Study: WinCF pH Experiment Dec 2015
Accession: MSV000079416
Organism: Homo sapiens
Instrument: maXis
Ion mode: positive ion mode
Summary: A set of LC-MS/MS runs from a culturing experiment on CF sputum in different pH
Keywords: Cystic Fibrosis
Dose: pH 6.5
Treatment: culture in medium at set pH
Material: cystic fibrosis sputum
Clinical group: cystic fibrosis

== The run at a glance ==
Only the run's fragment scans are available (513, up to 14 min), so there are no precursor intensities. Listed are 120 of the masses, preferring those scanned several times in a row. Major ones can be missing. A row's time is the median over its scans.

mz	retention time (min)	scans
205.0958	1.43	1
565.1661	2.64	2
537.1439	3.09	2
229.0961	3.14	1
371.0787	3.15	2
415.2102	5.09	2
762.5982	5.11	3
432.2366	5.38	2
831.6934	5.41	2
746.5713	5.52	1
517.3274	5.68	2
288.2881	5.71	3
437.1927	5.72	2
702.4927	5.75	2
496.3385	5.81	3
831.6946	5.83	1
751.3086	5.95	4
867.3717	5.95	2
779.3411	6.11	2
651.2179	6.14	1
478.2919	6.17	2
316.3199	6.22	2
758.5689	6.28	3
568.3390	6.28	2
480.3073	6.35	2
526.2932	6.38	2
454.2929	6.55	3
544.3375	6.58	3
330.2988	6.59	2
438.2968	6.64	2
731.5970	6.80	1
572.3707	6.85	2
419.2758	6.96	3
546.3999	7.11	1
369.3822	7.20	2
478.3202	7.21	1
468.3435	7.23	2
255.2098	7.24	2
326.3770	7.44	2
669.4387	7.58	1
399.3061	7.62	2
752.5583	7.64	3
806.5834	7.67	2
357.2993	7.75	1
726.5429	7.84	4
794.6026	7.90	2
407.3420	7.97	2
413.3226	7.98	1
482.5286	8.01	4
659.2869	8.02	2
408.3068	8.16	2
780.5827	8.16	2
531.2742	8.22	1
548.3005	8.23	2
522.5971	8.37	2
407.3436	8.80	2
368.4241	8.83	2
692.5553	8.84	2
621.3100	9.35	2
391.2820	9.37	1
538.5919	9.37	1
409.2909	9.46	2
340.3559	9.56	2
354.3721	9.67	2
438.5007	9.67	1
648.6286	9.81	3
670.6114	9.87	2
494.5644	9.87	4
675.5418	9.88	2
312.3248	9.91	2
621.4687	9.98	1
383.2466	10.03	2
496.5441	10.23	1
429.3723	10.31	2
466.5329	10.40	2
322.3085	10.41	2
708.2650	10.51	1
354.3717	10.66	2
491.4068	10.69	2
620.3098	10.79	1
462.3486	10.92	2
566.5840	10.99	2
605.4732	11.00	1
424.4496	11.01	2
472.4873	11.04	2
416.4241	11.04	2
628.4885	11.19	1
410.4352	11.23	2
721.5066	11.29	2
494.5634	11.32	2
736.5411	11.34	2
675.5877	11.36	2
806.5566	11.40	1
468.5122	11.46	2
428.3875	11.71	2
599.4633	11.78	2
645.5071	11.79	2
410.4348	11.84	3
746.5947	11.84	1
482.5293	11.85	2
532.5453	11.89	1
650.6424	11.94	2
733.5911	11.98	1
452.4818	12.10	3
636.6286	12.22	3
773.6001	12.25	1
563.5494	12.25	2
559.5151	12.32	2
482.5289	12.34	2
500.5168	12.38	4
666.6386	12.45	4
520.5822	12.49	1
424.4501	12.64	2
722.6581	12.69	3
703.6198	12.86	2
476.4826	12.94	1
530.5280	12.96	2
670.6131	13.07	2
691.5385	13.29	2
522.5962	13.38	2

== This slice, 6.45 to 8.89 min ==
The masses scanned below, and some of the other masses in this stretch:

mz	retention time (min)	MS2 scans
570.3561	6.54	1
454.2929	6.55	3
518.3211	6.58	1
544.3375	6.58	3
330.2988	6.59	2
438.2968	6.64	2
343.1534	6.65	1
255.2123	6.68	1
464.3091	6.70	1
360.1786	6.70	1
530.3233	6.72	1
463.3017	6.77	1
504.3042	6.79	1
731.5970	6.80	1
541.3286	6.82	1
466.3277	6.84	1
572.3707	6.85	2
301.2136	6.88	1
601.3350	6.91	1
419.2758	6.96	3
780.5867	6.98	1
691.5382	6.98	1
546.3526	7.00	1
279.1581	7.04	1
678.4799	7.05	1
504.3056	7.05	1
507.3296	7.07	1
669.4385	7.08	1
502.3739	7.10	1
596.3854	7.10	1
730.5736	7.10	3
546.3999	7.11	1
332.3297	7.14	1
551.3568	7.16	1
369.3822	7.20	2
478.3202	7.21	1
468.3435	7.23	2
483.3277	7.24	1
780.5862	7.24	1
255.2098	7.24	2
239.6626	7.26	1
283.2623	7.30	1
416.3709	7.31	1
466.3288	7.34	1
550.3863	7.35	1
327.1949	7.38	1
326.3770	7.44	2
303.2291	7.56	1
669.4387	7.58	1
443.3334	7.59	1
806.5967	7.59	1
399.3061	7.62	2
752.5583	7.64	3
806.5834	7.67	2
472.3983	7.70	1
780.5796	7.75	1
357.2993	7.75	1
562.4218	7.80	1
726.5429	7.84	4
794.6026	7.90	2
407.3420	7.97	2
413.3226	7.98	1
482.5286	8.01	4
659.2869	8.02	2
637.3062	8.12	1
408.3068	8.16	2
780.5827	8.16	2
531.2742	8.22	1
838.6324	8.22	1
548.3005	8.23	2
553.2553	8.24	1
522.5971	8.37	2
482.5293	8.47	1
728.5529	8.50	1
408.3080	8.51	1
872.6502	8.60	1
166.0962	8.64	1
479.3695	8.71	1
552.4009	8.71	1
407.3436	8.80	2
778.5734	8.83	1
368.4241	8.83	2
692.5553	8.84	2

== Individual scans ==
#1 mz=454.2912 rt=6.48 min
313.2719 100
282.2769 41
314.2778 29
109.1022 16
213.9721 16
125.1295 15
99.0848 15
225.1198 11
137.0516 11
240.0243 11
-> Composition C21H45NO7P+; not identified further. (p = 0.92). Class: Glycerophospholipids.
Assigned peaks: 282.2769 = C18H36NO+ (C3H9O6P lost); 313.2719 = C19H37O3+ (C2H8NO4P lost)

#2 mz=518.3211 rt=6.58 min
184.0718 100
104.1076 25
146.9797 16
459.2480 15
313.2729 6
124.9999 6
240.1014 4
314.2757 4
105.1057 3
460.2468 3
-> Composition C24H50NNaO7P+; not identified further. (p = 1.00).
Assigned peaks: 104.1076 = C5H14NO+; 313.2729 = C19H37O3+; 459.2480 = C21H41NaO7P+ (C3H9N lost)

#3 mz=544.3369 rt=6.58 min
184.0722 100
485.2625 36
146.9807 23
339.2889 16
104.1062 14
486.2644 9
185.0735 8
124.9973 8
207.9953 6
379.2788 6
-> Composition C26H52NNaO7P+; not identified further. (p = 0.95).
Assigned peaks: 104.1062 = C5H14NO+; 146.9807 = C2H5NaO4P+; 339.2889 = C21H39O3+; 379.2788 = C21H40NaO4+ (C5H12NO3P lost); 485.2625 = C23H43NaO7P+ (C3H9N lost)

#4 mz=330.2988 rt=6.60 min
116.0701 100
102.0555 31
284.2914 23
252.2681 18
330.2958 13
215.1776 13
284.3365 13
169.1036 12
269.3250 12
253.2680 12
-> Ion formula probably C19H40NO3+.

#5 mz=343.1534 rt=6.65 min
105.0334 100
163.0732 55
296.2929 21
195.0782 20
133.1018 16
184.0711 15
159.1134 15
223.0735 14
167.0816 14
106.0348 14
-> Tentatively Di(propylene glycol) dibenzoate, CC(COCC(C)OC(=O)c1ccccc1)OC(=O)c1ccccc1 or a related isomer (C20H22O5, [M+H]+). Much of the strong signal is not assigned to this ion.

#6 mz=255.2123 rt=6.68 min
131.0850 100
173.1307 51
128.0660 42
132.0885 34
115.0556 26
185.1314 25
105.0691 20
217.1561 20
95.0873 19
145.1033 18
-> No formula scored well. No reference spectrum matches.

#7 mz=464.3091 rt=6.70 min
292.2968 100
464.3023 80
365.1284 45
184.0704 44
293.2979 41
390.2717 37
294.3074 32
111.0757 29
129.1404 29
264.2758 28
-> Ion formula probably C23H47NO6P+. A better scan would help confirm this.

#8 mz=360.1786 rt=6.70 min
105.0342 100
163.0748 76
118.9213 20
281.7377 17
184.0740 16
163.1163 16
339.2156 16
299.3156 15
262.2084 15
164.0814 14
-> Comes out with scan 5, and together they fit one molecule, C20H22O5, as [M+H]+ there and [M+NH4]+ here. So this ion is probably C20H26NO5+.

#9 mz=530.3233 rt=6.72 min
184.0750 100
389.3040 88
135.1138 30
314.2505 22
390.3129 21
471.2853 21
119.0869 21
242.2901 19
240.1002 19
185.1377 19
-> Ion formula probably C27H49NO7P+. A better scan would help confirm this.

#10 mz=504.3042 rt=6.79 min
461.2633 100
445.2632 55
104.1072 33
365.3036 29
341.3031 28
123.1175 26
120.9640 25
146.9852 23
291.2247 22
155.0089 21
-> Probably LPE 18:0, C23H48NO7P, as [M+Na]+. A better scan would help confirm this. (p = 0.70).
Assigned peaks: 104.1072 = C5H14NO+; 123.1175 = C9H15+; 341.3031 = C21H41O3+ (C2H7NNaO4P lost); 461.2633 = C21H43NaO7P+ (C2H5N lost)

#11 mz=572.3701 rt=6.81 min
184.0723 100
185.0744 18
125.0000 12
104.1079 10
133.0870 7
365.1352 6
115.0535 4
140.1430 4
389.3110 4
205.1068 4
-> Fragments are those of a lysophosphatidylcholine. Mass fits LPC 22:4, C30H54NO7P, as [M+H]+.
Assigned peaks: 115.0535 = C9H7+; 125.0000 = C2H6O4P+; 140.1430 = C9H18N+

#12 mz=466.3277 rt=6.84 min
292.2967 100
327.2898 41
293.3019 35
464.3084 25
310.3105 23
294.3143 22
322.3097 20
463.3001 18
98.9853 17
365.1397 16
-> A weak lead: LPE O-18:1, C23H48NO6P, [M+H]+. A better scan would help confirm this. (p = 0.65).
Assigned peaks: 292.2967 = C20H38N+; 294.3143 = C20H40N+ (C3H9O6P lost); 310.3105 = C20H40NO+ (C3H9O5P lost); 322.3097 = C21H40NO+; 327.2898 = C20H39O3+ (C3H10NO3P lost)

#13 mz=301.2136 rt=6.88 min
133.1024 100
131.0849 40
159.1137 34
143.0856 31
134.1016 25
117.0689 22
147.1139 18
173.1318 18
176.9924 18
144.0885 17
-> Composition C20H29O2+; not identified further. Much of the strong signal is not assigned to this ion.

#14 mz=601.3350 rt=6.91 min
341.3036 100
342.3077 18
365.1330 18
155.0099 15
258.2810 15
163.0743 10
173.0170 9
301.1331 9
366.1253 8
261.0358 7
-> A weak lead: LPI 18:0, C27H53O12P, [M+H]+. A better scan would help confirm this. (p = 0.69).
Assigned peaks: 155.0099 = C3H8O5P+; 163.0743 = C10H11O2+; 261.0358 = C6H14O9P+; 341.3036 = C21H41O3+

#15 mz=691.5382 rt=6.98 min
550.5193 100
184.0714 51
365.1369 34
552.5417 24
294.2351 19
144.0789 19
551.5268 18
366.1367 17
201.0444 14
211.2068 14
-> Mass differences fit C2H8NO4P to 550.5193. No formula scored well. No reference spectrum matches.

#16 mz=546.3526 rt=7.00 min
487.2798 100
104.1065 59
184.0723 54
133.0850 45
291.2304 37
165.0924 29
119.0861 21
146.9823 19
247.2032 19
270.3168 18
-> A weak lead: LPC 18:0, C26H54NO7P, [M+Na]+. A better scan would help confirm this. (p = 0.55).
Assigned peaks: 104.1065 = C5H14NO+; 119.0861 = C9H11+; 146.9823 = C2H5NaO4P+; 487.2798 = C23H45NaO7P+ (C3H9N lost)

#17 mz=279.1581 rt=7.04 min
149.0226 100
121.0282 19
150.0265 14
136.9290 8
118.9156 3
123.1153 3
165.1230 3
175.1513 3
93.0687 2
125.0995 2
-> Likely formula C16H22O4 ([M+H]+, ion C16H23O4+). (p = 0.87).
Structure candidates for C16H22O4 [M+H]+, most likely first: Butyl isobutyl phthalate, CCCCOC(=O)c1ccccc1C(=O)OCC(C)C: 7%; Octyl hydrogen phthalate, CCCCCCCCOC(=O)c1ccccc1C(=O)O: 5%; Dibutyl phthalate, CCCCOC(=O)c1ccccc1C(=O)OCCCC: 4%; other: 84%
Assigned peaks: 121.0282 = C7H5O2+ (C9H18O2 lost); 149.0226 = C8H5O3+ (C8H18O lost)

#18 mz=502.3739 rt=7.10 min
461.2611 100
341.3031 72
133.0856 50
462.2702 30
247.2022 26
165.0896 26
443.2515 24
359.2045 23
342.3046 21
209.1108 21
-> Ion formula probably C27H52NO7+. A better scan would help confirm this. Much of the strong signal is not assigned to this ion.

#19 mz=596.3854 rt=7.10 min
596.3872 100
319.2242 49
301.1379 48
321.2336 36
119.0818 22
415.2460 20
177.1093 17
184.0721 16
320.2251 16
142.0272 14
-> No formula scored well. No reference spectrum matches.

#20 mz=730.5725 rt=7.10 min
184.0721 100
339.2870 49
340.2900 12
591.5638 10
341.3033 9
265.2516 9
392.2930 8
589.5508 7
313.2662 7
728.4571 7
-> Composition C41H81NO7P+; not identified further. (p = 0.96).
Assigned peaks: 265.2516 = C18H33O+; 339.2870 = C21H39O3+; 341.3033 = C21H41O3+; 589.5508 = C39H73O3+ (C2H8NO4P lost)

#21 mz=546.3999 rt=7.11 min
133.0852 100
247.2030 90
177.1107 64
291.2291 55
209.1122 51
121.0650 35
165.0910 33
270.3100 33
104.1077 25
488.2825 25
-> Ion formula probably C29H56NO8+. A better scan would help confirm this. (p = 0.66).
Assigned peaks: 121.0650 = C8H9O+; 165.0910 = C10H13O2+; 247.2030 = C17H27O+; 291.2291 = C19H31O2+

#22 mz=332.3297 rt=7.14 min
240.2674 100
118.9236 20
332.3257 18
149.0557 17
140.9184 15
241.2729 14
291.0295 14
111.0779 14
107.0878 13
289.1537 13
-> Tentatively Benzyl-dimethyl-tetradecylammonium, CCCCCCCCCCCCCC[N+](C)(C)Cc1ccccc1 or a related isomer (C23H42N, [M]+). Much of the strong signal is not assigned to this ion.

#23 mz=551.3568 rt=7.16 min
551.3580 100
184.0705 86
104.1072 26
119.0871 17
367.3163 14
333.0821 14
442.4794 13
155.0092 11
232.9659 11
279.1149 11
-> By mass alone: 104.1072 C5H14NO+. No formula scored well. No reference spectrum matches.

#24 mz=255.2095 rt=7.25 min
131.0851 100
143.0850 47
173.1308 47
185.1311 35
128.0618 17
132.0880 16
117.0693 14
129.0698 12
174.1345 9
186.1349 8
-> Composition C19H27+; not identified further. (p = 0.99).
Structure candidates, most likely first: 18-Norabieta-8,11,13-trien-4-ol, CC(C)c1ccc2c(c1)CCC1C(C)(O)CCCC21C as [M+H-H2O]+: 31%; CC1=CCCC2(C)c3ccc(C(C)C)cc3CCC12 as [M+H]+ (in silico): 6%; CC1=CCC2(C)c3ccc(C(C)C)cc3CCC2C1 as [M+H]+: 4%; other: 59%
Assigned peaks: 117.0693 = C9H9+ (C10H18 lost); 128.0618 = C10H8+•; 129.0698 = C10H9+ (C9H18 lost); 131.0851 = C10H11+ (C9H16 lost); 143.0850 = C11H11+ (C8H16 lost); 173.1308 = C13H17+ (C6H10 lost); 185.1311 = C14H17+ (C5H10 lost)

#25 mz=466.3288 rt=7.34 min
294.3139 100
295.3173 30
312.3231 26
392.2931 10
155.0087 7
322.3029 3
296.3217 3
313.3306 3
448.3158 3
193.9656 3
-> Likely formula C23H48NO6P ([M+H]+, ion C23H49NO6P+). (p = 0.94). Class: Glycerophospholipids.
Structure candidates for C23H48NO6P [M+H]+, most likely first: CCCCCCCCC=CCCCCCCCCNCCOP(=O)(O)OCC(O)CO (in silico): 9%; other: 91%
Assigned peaks: 155.0087 = C3H8O5P+; 294.3139 = C20H40N+ (C3H9O6P lost); 312.3231 = C20H42NO+ (C3H7O5P lost); 392.2931 = C20H43NO4P+ (C3H6O2 lost)

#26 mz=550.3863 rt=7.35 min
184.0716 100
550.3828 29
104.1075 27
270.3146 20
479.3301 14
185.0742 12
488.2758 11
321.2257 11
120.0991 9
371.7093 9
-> Level 3: LPC 20:1 | C28H56NO7P | [M+H]+.
Assigned peaks: 104.1075 = C5H14NO+; 270.3146 = C18H40N+; 479.3301 = C28H48O4P+; 550.3828 = C28H57NO7P+ precursor

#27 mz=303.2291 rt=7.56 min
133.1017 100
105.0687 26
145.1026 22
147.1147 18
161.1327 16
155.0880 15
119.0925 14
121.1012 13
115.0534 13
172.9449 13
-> Composition C20H31O2+; not identified further. (p = 1.00).
Assigned peaks: 105.0687 = C8H9+ (C12H22O2 lost); 115.0534 = C9H7+ (C11H24O2 lost); 121.1012 = C9H13+ (C11H18O2 lost); 133.1017 = C10H13+ (C10H18O2 lost); 161.1327 = C12H17+ (C8H14O2 lost)

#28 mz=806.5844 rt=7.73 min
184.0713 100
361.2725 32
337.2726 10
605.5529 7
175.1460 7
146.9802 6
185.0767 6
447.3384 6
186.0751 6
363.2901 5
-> Ion formula probably C43H85NO10P+. (p = 0.60).
Assigned peaks: 337.2726 = C21H37O3+; 361.2725 = C23H37O3+

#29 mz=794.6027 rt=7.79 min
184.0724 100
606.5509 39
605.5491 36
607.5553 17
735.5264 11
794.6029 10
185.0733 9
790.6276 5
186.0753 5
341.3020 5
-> Likely formula C46H84NO7P ([M+H]+, ion C46H85NO7P+). A better scan would help confirm this. (p = 0.85).
Assigned peaks: 341.3020 = C21H41O3+; 605.5491 = C39H73O4+ (C7H12NO3P lost); 735.5264 = C43H76O7P+ (C3H9N lost); 794.6029 = C46H85NO7P+ precursor

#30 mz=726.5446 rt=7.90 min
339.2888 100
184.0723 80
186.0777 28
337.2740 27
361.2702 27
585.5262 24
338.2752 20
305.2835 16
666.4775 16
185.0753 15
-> Mass differences fit C2H8NO4P to 585.5262. No formula scored well. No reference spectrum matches.

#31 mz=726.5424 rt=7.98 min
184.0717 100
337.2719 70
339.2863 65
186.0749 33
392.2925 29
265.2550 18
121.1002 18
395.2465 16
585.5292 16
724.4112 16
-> Ion formula probably C41H77NO7P+. A better scan would help confirm this. (p = 0.61).
Assigned peaks: 121.1002 = C9H13+; 186.0749 = C8H12NO4+; 337.2719 = C21H37O3+; 339.2863 = C21H39O3+

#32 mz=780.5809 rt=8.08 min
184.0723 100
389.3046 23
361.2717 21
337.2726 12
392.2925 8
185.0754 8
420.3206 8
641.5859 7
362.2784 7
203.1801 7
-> Ion formula probably C45H83NO7P+. (p = 0.89).
Assigned peaks: 203.1801 = C15H23+; 337.2726 = C21H37O3+; 361.2717 = C23H37O3+; 362.2784 = C19H41NO3P+; 389.3046 = C25H41O3+; 420.3206 = C22H47NO4P+; 641.5859 = C43H77O3+ (C2H6NO4P lost)

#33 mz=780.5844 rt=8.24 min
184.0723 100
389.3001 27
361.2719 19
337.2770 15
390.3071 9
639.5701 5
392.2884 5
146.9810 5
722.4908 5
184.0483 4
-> Ion formula probably C45H83NO7P+. (p = 0.89).
Assigned peaks: 337.2770 = C24H35N+•; 361.2719 = C23H37O3+; 392.2884 = C20H43NO4P+; 639.5701 = C43H75O3+ (C2H8NO4P lost)

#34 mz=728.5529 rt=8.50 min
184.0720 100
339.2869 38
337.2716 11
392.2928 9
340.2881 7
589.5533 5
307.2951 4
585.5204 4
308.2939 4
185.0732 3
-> Composition C41H79NO7P+; not identified further. (p = 1.00). Class: Glycerophospholipids.
Assigned peaks: 337.2716 = C21H37O3+; 339.2869 = C21H39O3+; 589.5533 = C39H73O3+ (C2H6NO4P lost)

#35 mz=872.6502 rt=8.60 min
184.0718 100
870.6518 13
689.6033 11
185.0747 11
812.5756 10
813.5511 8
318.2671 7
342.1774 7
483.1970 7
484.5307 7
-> [M+H]+ of PC O-44:8, C52H90NO7P (rule-based lipid annotation).

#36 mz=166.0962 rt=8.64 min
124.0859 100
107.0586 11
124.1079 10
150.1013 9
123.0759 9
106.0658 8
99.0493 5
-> Likely formula C8H11N3O ([M+H]+, ion C8H12N3O+). (p = 0.93).
Structure candidates for C8H11N3O [M+H]+, most likely first: N-(4,6-dimethylpyrimidin-2-yl)acetamide, CC(=O)Nc1nc(C)cc(C)n1: 18%; other: 82%
Assigned peaks: 106.0658 = C7H8N+ (CH4N2O lost); 124.0859 = C6H10N3+ (C2H2O lost)

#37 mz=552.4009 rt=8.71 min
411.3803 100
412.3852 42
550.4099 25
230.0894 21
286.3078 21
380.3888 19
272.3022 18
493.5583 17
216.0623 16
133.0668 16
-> Level 3: LPE 23:0 | C28H58NO7P | [M+H]+.
Assigned peaks: 216.0623 = C5H15NO6P+; 286.3078 = C18H40NO+; 380.3888 = C25H50NO+ (C3H9O6P lost); 411.3803 = C26H51O3+ (C2H8NO4P lost)

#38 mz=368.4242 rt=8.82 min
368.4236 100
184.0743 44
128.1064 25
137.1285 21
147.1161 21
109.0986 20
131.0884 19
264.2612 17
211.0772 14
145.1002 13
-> By mass alone: 147.1161 C11H15+, 145.1002 C11H13+. No formula scored well. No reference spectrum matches.

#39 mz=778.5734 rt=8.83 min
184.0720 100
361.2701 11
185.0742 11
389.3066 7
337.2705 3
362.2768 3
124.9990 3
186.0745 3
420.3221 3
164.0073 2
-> Likely formula C45H80NO7P ([M+H]+, ion C45H81NO7P+). (p = 0.94). Class: Glycerophospholipids.
Assigned peaks: 361.2701 = C23H37O3+

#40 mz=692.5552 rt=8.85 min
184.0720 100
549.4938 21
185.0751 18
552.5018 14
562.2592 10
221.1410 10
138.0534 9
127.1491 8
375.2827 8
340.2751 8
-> ether phosphatidylcholine; PC O-30:0; C38H78NO7P; [M+H]+. Only the total of carbons and double bonds is known.
Assigned peaks: 138.0534 = C7H8NO2+

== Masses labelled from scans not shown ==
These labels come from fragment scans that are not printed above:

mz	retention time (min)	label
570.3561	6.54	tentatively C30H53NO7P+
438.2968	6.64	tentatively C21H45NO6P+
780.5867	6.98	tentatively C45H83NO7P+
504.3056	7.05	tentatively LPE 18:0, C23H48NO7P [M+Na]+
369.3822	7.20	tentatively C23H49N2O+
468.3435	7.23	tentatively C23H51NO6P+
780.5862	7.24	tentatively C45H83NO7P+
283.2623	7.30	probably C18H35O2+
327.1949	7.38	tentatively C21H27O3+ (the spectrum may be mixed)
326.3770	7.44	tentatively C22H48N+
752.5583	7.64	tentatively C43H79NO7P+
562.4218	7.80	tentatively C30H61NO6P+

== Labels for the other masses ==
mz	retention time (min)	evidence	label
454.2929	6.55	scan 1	C21H45NO7P+
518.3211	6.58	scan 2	C24H50NNaO7P+
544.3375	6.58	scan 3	C26H52NNaO7P+
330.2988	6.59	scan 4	tentatively C19H40NO3+
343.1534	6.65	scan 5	tentatively Di(propylene glycol) dibenzoate or an isomer, C20H22O5 [M+H]+ (the spectrum may be mixed), usually a lab contaminant
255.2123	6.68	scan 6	unlabelled
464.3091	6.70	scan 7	tentatively C23H47NO6P+
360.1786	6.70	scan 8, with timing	probably [M+NH4]+ of the molecule that gives 343.1534 (tentatively Di(propylene glycol) dibenzoate or an isomer), usually a lab contaminant
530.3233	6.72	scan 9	tentatively C27H49NO7P+
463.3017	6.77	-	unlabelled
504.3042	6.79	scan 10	likely LPE 18:0, C23H48NO7P [M+Na]+
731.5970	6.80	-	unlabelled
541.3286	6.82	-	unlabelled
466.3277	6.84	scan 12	tentatively LPE O-18:1, C23H48NO6P [M+H]+
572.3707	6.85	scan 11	LPC 22:4, C30H54NO7P [M+H]+
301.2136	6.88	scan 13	probably C20H29O2+ (the spectrum may be mixed)
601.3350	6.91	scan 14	tentatively LPI 18:0, C27H53O12P [M+H]+
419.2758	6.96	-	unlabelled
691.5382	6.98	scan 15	unlabelled
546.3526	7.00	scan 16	tentatively LPC 18:0, C26H54NO7P [M+Na]+
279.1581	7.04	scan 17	probably C16H22O4 [M+H]+
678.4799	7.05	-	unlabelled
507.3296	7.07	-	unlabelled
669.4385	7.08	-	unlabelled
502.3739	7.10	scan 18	tentatively C27H52NO7+ (the spectrum may be mixed)
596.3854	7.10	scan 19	unlabelled
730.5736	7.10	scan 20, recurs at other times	C41H81NO7P+ (perhaps background, or a peak's tail)
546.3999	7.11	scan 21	tentatively C29H56NO8+
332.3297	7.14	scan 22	tentatively Benzyl-dimethyl-tetradecylammonium or an isomer, C23H42N [M]+ (the spectrum may be mixed), usually a lab contaminant
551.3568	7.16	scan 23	unlabelled
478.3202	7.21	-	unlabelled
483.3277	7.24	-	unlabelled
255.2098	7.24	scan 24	C19H27+
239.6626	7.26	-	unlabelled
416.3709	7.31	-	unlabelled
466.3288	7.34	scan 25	probably C23H48NO6P [M+H]+
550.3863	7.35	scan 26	LPC 20:1, C28H56NO7P [M+H]+
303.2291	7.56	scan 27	C20H31O2+
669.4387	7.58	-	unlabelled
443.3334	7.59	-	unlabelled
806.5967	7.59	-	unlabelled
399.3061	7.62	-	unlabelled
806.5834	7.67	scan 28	tentatively C43H85NO10P+
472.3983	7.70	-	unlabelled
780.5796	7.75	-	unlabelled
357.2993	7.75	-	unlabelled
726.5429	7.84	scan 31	tentatively C41H77NO7P+
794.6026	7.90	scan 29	probably C46H84NO7P [M+H]+
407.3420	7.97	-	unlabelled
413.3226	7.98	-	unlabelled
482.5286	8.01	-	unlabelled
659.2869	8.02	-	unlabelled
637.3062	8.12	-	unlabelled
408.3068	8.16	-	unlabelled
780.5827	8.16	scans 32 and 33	tentatively C45H83NO7P+
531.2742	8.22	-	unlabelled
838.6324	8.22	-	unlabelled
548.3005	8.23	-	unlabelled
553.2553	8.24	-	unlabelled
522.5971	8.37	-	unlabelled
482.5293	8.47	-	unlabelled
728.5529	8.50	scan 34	C41H79NO7P+
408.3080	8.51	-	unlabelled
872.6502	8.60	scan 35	PC O-44:8, C52H90NO7P [M+H]+
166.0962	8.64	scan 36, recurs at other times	probably C8H11N3O [M+H]+ (perhaps background, or a peak's tail)
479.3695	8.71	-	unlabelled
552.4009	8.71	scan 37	LPE 23:0, C28H58NO7P [M+H]+
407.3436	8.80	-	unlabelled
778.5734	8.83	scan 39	probably C45H80NO7P [M+H]+
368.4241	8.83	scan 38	unlabelled
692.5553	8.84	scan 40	PC O-30:0, C38H78NO7P [M+H]+

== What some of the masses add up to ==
- At 6.65 min, 2 masses probably come from one molecule, tentatively Di(propylene glycol) dibenzoate or an isomer (C20H22O5), usually a lab contaminant: 343.1534 [M+H]+ and 360.1786 [M+NH4]+.